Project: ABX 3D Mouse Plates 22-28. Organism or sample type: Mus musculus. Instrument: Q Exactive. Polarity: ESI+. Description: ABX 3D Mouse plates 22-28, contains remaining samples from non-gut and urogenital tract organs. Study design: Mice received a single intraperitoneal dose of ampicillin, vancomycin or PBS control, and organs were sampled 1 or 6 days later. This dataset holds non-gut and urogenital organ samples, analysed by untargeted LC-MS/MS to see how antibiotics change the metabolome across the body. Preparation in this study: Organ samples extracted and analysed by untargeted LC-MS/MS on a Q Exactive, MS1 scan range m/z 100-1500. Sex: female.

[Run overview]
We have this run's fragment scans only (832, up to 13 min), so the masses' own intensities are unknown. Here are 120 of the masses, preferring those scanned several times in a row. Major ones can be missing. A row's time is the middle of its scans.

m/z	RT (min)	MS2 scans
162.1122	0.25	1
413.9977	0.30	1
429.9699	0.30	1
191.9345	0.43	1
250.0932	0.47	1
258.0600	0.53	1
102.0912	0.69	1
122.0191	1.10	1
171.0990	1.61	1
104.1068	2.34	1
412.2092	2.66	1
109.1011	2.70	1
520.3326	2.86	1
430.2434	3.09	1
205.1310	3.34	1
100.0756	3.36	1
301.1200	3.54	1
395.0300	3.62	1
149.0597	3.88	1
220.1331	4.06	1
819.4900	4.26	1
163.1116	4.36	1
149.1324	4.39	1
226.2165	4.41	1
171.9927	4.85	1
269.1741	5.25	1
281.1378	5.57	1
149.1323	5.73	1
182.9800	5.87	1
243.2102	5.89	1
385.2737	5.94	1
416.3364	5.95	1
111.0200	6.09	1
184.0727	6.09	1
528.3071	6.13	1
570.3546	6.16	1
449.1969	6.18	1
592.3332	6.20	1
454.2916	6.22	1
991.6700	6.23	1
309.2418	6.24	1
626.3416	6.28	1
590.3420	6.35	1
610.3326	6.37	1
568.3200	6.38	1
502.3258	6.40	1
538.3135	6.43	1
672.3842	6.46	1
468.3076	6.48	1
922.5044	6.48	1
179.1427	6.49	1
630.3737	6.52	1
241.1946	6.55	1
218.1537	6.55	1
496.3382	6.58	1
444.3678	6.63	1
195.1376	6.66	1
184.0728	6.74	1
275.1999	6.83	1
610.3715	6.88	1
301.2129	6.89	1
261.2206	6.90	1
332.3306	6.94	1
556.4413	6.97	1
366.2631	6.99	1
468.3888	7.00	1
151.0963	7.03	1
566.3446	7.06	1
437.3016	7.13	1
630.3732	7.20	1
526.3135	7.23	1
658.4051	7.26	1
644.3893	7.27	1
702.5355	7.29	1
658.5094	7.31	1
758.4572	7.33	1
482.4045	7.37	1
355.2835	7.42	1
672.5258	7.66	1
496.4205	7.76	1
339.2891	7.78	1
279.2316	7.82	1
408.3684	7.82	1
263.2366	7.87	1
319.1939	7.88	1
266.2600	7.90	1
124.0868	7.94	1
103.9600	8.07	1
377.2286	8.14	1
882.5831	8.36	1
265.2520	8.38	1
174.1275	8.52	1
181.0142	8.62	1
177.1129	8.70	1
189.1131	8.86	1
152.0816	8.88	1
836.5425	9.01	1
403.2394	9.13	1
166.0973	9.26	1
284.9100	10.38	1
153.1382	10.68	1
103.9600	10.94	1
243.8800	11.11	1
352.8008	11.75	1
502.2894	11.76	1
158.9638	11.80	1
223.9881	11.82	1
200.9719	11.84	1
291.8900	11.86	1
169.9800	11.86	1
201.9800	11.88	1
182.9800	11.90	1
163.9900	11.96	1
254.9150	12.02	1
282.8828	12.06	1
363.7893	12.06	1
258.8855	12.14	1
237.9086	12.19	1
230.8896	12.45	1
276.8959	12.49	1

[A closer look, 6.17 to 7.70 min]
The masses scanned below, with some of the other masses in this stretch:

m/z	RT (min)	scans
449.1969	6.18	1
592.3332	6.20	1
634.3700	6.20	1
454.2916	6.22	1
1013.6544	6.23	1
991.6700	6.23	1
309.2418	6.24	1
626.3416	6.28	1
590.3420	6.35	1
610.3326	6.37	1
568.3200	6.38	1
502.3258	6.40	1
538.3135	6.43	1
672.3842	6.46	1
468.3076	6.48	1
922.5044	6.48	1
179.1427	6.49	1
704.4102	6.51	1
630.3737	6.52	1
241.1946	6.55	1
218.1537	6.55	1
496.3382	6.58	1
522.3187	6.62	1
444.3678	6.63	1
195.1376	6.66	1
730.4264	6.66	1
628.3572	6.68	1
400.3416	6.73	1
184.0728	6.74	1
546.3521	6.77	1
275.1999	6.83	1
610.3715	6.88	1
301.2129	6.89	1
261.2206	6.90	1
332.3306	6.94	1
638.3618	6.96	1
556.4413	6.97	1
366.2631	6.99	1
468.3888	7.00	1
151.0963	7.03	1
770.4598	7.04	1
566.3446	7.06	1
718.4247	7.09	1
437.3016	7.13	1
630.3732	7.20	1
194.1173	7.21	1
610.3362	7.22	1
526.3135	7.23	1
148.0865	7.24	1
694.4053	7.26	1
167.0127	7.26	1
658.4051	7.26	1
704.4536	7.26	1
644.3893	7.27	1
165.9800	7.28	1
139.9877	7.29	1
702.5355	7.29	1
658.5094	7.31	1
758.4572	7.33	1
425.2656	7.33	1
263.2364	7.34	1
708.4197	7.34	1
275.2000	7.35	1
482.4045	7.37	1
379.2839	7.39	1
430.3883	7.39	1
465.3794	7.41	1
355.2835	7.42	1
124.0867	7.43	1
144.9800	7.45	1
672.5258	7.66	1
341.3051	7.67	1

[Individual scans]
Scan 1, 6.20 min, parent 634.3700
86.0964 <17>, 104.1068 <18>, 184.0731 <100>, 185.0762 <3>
Ion formula C31H57NO10P+; adduct and structure open. Likely class: Glycerophospholipids.
Peak formulas, by exact mass:
  184.0731 C5H15NO4P+
  104.1068 C5H14NO+
  86.0964 C5H12N+

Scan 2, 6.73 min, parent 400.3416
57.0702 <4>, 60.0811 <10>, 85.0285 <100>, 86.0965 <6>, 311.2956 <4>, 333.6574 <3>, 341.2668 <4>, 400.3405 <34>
CAR 16:0, C23H45NO4, [M+H]+; acylcarnitine by its class-specific fragments.
Peak formulas, by exact mass:
  400.3405 C23H46NO4+ precursor
  86.0965 C5H12N+
  85.0285 C4H5O2+
  60.0811 C3H10N+

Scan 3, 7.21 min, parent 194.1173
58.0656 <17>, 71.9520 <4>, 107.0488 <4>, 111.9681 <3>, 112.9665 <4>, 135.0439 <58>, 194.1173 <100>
Tentatively (4-carboxyphenyl)methyl-trimethylazanium, C[N+](C)(C)Cc1ccc(C(=O)O)cc1 (C11H16NO2, [M]+).
Peak formulas, by exact mass:
  194.1173 C11H16NO2+ precursor
  135.0439 C8H7O2+ (C3H9N lost)
  107.0488 C7H7O+ (C4H9NO lost)
  58.0656 C3H8N+
Ranked candidates for C11H16NO2 [M]+:
  (4-carboxyphenyl)methyl-trimethylazanium, C[N+](C)(C)Cc1ccc(C(=O)O)cc1 57%
  (3-carboxyphenyl)methyl-trimethylazanium, C[N+](C)(C)Cc1cccc(C(=O)O)c1 6%
  none of these 37%

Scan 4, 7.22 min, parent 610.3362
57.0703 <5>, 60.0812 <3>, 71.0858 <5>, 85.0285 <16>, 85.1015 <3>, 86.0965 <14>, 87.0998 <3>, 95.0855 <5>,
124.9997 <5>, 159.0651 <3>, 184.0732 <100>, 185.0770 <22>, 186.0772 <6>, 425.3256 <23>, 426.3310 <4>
Tentatively the lipid PS 22:1;O (C28H52NO11P, [M+H]+).
Peak formulas, by exact mass:
  425.3256 C25H45O5+
  184.0732 C5H15NO4P+
  124.9997 C2H6O4P+
  95.0855 C7H11+
  86.0965 C5H12N+
  85.0285 C4H5O2+
  71.0858 C5H11+
  57.0703 C4H9+

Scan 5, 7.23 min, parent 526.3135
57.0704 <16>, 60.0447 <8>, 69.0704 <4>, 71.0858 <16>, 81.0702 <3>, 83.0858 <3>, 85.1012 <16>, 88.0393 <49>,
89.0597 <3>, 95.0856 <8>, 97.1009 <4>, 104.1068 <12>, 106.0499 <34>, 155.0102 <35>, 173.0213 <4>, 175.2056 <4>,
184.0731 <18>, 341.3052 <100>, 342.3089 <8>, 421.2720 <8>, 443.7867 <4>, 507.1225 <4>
Tentatively the lipid LPS 18:0 (C24H48NO9P, [M+H]+).
Peak formulas, by exact mass:
  421.2720 C21H42O6P+
  341.3052 C21H41O3+
  184.0731 C5H15NO4P+
  173.0213 C3H10O6P+
  155.0102 C3H8O5P+
  106.0499 C3H8NO3+
  104.1068 C5H14NO+
  95.0856 C7H11+
  88.0393 C3H6NO2+
  85.1012 C6H13+
  71.0858 C5H11+
  60.0447 C2H6NO+
  57.0704 C4H9+

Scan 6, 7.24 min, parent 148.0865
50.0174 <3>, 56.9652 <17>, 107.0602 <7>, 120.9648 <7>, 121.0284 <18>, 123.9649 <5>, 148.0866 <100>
Tentative composition C8H10N3+.

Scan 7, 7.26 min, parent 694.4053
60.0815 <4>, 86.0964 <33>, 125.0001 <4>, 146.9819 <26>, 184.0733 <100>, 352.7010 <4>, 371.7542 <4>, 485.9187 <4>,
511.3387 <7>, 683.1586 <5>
Tentative composition C35H62NNaO9P+.
Peak formulas, by exact mass:
  146.9819 C2H5NaO4P+
  86.0964 C5H12N+
  60.0815 C3H10N+

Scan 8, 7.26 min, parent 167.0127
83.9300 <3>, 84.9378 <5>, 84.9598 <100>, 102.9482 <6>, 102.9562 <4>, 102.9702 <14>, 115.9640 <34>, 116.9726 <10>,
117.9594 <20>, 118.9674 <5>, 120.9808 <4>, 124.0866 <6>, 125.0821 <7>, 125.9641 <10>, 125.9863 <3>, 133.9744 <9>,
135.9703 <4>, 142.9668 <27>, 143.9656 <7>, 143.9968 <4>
Reads as inorganic or metal-containing ion.

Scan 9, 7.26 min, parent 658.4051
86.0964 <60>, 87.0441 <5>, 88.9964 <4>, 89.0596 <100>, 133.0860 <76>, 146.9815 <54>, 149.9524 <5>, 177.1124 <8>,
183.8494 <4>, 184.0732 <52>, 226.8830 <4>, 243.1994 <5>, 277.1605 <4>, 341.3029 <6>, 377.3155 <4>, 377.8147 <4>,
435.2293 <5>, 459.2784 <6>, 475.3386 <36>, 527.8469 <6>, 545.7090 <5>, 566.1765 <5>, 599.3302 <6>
By mass alone: 133.0860 C6H13O3+, 89.0596 C4H9O2+, 87.0441 C4H7O2+, 86.0964 C5H12N+. Commonly read as 133.0860 (polyethylene glycol unit), 89.0596 (polyethylene glycol unit), though other structures fit.

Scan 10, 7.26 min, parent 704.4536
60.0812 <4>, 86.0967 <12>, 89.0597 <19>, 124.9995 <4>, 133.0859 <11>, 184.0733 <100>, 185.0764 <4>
By mass alone: 133.0859 C6H13O3+, 89.0597 C4H9O2+, 86.0967 C5H12N+. Commonly read as 89.0597 (polyethylene glycol unit), though other structures fit.

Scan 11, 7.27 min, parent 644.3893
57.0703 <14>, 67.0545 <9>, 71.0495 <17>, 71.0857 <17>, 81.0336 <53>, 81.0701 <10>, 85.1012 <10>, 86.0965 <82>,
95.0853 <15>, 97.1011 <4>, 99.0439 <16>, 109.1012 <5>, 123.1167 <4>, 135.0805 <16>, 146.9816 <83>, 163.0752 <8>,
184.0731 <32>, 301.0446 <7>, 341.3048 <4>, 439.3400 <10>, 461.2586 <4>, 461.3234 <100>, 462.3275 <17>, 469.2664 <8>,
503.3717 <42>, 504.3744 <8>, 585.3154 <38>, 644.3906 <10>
Ion formula C31H60NNaO9P+; adduct and structure open. Likely class: Glycerophospholipids. A better scan would help confirm this.
Peak formulas, by exact mass:
  644.3906 C31H60NNaO9P+ precursor
  585.3154 C28H51NaO9P+ (C3H9N lost)
  503.3717 C29H52NaO5+
  461.3234 C26H46NaO5+
  301.0446 C10H15NaO7P+
  163.0752 C10H11O2+
  146.9816 C2H5NaO4P+
  135.0805 C9H11O+
  109.1012 C8H13+
  99.0439 C5H7O2+
  97.1011 C7H13+
  95.0853 C7H11+
  86.0965 C5H12N+
  85.1012 C6H13+
  81.0701 C6H9+
  81.0336 C5H5O+
  71.0857 C5H11+
  71.0495 C4H7O+
  67.0545 C5H7+
  57.0703 C4H9+

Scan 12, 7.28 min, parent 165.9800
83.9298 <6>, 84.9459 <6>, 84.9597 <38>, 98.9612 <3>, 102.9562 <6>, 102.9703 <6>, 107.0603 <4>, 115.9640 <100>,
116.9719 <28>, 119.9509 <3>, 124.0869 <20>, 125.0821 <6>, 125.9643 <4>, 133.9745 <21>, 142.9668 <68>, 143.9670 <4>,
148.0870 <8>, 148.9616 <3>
Reads as inorganic or metal-containing ion.

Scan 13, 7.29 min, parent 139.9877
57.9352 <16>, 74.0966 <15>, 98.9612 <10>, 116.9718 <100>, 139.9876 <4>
Reads as inorganic or metal-containing ion. A better scan would help confirm this.

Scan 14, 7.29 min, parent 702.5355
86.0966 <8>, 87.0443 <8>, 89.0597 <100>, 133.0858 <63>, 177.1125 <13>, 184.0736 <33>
By mass alone: 133.0858 C6H13O3+, 89.0597 C4H9O2+, 87.0443 C4H7O2+, 86.0966 C5H12N+. Commonly read as 133.0858 (polyethylene glycol unit), 89.0597 (polyethylene glycol unit), though other structures fit.

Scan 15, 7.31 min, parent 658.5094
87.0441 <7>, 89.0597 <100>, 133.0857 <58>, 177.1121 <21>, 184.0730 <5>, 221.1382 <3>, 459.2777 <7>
C33H72NO11+; most likely C33H68O11 as [M+NH4]+. No structure assigned. Likely class: Organooxygen compounds.
Peak formulas, by exact mass:
  459.2777 C20H43O11+
  177.1121 C8H17O4+
  133.0857 C6H13O3+
  89.0597 C4H9O2+
  87.0441 C4H7O2+
Ranked candidates for C33H68O11 [M+NH4]+:
  C13-Alcohol-10-ethoxylate, CCCCCCCCCCCCCOCCOCCOCCOCCOCCOCCOCCOCCOCCOCCO 23%
  CCCCCCCCCCCC(C)OCCOCCOCCOCCOCCOCCOCCOCCOCCOCCO 20%
  CC(C)CCCCCCCCCCOCCOCCOCCOCCOCCOCCOCCOCCOCCOCCO 5%
  none of these 52%

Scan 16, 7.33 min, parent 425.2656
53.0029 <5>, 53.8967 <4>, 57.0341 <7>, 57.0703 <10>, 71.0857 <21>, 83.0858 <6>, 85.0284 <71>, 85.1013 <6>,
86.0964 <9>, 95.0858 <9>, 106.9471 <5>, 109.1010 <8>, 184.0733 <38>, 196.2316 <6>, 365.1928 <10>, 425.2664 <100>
By mass alone: 109.1010 C8H13+, 95.0858 C7H11+, 86.0964 C5H12N+, 85.1013 C6H13+, 85.0284 C4H5O2+, 83.0858 C6H11+, 71.0857 C5H11+, 57.0703 C4H9+, 57.0341 C3H5O+.

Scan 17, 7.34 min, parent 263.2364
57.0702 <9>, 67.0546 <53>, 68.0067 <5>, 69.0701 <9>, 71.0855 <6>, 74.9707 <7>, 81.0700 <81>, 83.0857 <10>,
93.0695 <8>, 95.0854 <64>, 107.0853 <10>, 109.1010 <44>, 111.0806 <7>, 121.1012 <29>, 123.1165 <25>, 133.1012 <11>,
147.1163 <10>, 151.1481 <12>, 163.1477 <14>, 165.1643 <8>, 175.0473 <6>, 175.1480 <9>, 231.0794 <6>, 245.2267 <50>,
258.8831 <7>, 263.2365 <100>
Ion formula C18H31O+; adduct and structure open. Likely class: Fatty Acyls.
Peak formulas, by exact mass:
  263.2365 C18H31O+ precursor
  245.2267 C18H29+ (H2O lost)
  175.1480 C13H19+ (C5H12O lost)
  165.1643 C12H21+ (C6H10O lost)
  163.1477 C12H19+
  151.1481 C11H19+
  147.1163 C11H15+
  133.1012 C10H13+
  123.1165 C9H15+
  121.1012 C9H13+
  111.0806 C7H11O+
  109.1010 C8H13+
  107.0853 C8H11+
  95.0854 C7H11+
  93.0695 C7H9+
  83.0857 C6H11+
  81.0700 C6H9+
  71.0855 C5H11+
  69.0701 C5H9+
  67.0546 C5H7+
  57.0702 C4H9+

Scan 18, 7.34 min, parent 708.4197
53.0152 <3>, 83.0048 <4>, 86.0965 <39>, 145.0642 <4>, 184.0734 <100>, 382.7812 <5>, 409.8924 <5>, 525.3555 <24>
Tentative composition C36H64NNaO9P+. Another ion of the same compound would help confirm this.
Peak formulas, by exact mass:
  145.0642 C10H9O+
  86.0965 C5H12N+

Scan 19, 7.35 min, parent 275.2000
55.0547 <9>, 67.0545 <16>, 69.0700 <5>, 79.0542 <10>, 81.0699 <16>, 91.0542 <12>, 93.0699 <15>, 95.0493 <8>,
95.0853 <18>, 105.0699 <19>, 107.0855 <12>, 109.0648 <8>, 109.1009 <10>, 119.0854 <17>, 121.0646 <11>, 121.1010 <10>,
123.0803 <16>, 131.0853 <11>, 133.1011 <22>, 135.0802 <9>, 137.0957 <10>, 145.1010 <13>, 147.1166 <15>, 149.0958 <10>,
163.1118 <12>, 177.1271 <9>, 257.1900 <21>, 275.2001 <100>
FA 18:4;O, C18H28O3, [M+H-H2O]+ (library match). Class: fatty acid.
Peak formulas, by exact mass:
  275.2001 C18H27O2+ precursor
  257.1900 C18H25O+ (H2O lost)
  163.1118 C11H15O+
  149.0958 C10H13O+
  147.1166 C11H15+
  145.1010 C11H13+
  137.0957 C9H13O+
  135.0802 C9H11O+
  133.1011 C10H13+
  131.0853 C10H11+
  123.0803 C8H11O+
  121.1010 C9H13+
  121.0646 C8H9O+
  119.0854 C9H11+
  109.1009 C8H13+
  109.0648 C7H9O+
  107.0855 C8H11+
  105.0699 C8H9+
  95.0853 C7H11+
  95.0493 C6H7O+
  93.0699 C7H9+
  91.0542 C7H7+
  81.0699 C6H9+
  79.0542 C6H7+
  69.0700 C5H9+
  67.0545 C5H7+
  55.0547 C4H7+

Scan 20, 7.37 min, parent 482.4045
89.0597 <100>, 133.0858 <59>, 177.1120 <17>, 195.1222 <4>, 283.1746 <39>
C25H56NO7+; most likely C25H52O7 as [M+NH4]+. No structure assigned. Likely class: Organooxygen compounds.
Peak formulas, by exact mass:
  283.1746 C12H27O7+
Ranked candidates for C25H52O7 [M+NH4]+:
  CCCCCCCCCCCCCOCCOCCOCCOCCOCCOCCO 27%
  CCCCCCCCCCCC(C)OCCOCCOCCOCCOCCOCCO (in silico) 8%
  none of these 65%

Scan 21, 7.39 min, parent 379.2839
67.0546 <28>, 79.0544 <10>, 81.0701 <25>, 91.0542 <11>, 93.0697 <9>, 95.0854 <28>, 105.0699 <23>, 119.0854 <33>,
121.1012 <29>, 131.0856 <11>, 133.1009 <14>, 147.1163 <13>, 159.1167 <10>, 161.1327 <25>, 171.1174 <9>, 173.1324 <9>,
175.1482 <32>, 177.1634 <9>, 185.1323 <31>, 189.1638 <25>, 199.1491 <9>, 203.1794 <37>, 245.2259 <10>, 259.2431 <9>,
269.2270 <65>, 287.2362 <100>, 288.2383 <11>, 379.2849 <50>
C23H39O4+; most likely C23H38O4 as [M+H]+. No structure assigned. Likely class: Glycerolipids.
Peak formulas, by exact mass:
  379.2849 C23H39O4+ precursor
  287.2362 C20H31O+ (C3H8O3 lost)
  269.2270 C20H29+
  245.2259 C18H29+
  203.1794 C15H23+
  189.1638 C14H21+
  185.1323 C14H17+
  177.1634 C13H21+
  175.1482 C13H19+
  173.1324 C13H17+
  171.1174 C13H15+
  161.1327 C12H17+
  159.1167 C12H15+
  147.1163 C11H15+
  133.1009 C10H13+
  131.0856 C10H11+
  121.1012 C9H13+
  119.0854 C9H11+
  105.0699 C8H9+
  95.0854 C7H11+
  93.0697 C7H9+
  91.0542 C7H7+
  81.0701 C6H9+
  79.0544 C6H7+
  67.0546 C5H7+

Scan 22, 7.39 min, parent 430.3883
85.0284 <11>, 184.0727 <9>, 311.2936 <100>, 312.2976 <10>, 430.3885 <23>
Tentative composition C25H52NO4+.
Peak formulas, by exact mass:
  430.3885 C25H52NO4+ precursor
  311.2936 C20H39O2+
  85.0284 C4H5O2+
Ranked candidates for C25H52NO4 [M]+:
  bis(2-hydroxyethyl)-methyl-(2-octadecanoyloxyethyl)azanium, CCCCCCCCCCCCCCCCCC(=O)OCC[N+](C)(CCO)CCO 45%
  none of these 55%

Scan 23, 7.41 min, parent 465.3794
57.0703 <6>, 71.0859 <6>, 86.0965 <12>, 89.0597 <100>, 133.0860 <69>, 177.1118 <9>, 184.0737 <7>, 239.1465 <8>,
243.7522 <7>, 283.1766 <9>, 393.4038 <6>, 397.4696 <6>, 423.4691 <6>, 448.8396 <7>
Appears at about the same time as scan 20, and the two masses fit one molecule, C25H52O7, as [M+NH4]+ there and [M+H]+ here. Without that clue: By mass alone: 133.0860 C6H13O3+, 89.0597 C4H9O2+, 86.0965 C5H12N+, 71.0859 C5H11+, 57.0703 C4H9+. Commonly read as 133.0860 (polyethylene glycol unit), 89.0597 (polyethylene glycol unit), though other structures fit.

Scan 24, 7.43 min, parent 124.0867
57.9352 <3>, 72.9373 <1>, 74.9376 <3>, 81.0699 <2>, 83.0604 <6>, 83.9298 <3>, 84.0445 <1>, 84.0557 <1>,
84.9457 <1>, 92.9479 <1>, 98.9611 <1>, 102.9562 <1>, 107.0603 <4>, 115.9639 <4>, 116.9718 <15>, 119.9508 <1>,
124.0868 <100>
Ion formula C6H10N3+; adduct and structure open.

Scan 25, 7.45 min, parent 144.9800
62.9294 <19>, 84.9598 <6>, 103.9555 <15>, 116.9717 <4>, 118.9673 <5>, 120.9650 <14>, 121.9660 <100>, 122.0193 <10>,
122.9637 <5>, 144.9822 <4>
Reads as inorganic or metal-containing ion.

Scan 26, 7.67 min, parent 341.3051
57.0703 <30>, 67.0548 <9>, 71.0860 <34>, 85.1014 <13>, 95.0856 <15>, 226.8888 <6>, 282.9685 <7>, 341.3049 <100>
Lipid MG 18:0 (C21H42O4, [M+H-H2O]+); chains and positions are not fixed.
Peak formulas, by exact mass:
  341.3049 C21H41O3+ precursor
  95.0856 C7H11+
  85.1014 C6H13+
  71.0860 C5H11+
  67.0548 C5H7+
  57.0703 C4H9+

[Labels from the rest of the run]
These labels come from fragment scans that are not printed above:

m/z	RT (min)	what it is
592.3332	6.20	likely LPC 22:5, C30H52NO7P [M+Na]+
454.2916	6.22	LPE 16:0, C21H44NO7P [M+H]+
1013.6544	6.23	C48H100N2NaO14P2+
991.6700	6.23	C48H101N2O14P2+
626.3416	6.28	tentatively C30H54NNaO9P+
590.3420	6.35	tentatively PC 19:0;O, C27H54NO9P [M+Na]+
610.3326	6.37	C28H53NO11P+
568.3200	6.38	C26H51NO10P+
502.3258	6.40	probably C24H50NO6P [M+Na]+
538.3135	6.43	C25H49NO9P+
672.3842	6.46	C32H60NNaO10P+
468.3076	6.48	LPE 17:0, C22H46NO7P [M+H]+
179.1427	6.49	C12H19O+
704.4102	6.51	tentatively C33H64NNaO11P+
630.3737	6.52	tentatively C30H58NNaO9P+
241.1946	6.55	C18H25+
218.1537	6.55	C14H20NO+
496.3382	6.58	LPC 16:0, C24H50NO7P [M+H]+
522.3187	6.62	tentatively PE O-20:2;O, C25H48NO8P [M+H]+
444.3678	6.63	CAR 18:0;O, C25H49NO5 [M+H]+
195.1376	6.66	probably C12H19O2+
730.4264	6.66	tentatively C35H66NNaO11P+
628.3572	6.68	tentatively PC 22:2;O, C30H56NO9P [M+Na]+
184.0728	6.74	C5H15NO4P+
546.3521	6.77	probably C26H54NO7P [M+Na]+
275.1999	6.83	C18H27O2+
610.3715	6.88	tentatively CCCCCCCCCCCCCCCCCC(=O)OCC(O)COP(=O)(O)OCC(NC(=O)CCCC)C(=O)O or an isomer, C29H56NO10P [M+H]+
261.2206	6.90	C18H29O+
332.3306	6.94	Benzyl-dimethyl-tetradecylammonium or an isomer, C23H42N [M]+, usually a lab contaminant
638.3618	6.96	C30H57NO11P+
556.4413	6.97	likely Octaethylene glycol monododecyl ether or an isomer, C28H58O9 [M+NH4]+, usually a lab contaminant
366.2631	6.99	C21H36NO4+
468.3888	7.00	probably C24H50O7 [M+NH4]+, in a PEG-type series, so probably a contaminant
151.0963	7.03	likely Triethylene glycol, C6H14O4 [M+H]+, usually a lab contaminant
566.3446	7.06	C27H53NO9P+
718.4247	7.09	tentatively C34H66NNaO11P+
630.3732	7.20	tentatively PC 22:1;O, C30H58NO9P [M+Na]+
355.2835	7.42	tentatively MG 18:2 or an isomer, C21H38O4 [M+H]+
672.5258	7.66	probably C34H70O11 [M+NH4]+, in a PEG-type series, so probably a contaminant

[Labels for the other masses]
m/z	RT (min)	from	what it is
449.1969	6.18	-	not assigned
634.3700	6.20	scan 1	C31H57NO10P+
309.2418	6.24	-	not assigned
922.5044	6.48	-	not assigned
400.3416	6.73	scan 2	CAR 16:0, C23H45NO4 [M+H]+
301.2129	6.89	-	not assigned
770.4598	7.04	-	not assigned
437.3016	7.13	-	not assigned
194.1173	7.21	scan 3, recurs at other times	tentatively (4-carboxyphenyl)methyl-trimethylazanium, C11H16NO2 [M]+, usually a lab contaminant (perhaps background, or a peak's tail)
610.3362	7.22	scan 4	tentatively PS 22:1;O, C28H52NO11P [M+H]+
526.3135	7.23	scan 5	tentatively LPS 18:0, C24H48NO9P [M+H]+
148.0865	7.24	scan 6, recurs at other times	tentatively C8H10N3+ (perhaps background, or a peak's tail)
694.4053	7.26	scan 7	tentatively C35H62NNaO9P+
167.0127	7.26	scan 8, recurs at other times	probably an inorganic or metal-containing ion (perhaps background, or a peak's tail)
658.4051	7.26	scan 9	not assigned
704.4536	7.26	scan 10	not assigned
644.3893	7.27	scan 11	probably C31H60NNaO9P+
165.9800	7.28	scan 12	probably an inorganic or metal-containing ion
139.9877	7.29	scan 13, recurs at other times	probably an inorganic or metal-containing ion (perhaps background, or a peak's tail)
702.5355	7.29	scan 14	not assigned
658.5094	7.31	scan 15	probably C33H68O11 [M+NH4]+
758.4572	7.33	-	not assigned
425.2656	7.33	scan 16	not assigned
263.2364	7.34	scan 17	C18H31O+
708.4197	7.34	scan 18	tentatively C36H64NNaO9P+
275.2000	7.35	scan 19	putatively FA 18:4;O, C18H28O3 [M+H-H2O]+
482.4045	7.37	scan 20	probably C25H52O7 [M+NH4]+, in a PEG-type series, so probably a contaminant
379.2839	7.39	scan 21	probably C23H38O4 [M+H]+
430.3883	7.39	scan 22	tentatively C25H52NO4+
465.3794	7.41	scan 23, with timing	probably [M+H]+ of the molecule that gives 482.4045 (C25H52O7), in a PEG-type series, so probably a contaminant
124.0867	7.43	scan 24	probably C6H10N3+
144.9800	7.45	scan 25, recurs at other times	probably an inorganic or metal-containing ion (perhaps background, or a peak's tail)
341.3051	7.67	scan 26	MG 18:0, C21H42O4 [M+H-H2O]+

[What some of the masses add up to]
- At 7.37 min, 2 masses probably come from one molecule, C25H52O7, in a PEG-type series, so probably a contaminant: 482.4045 [M+NH4]+ and 465.3794 [M+H]+.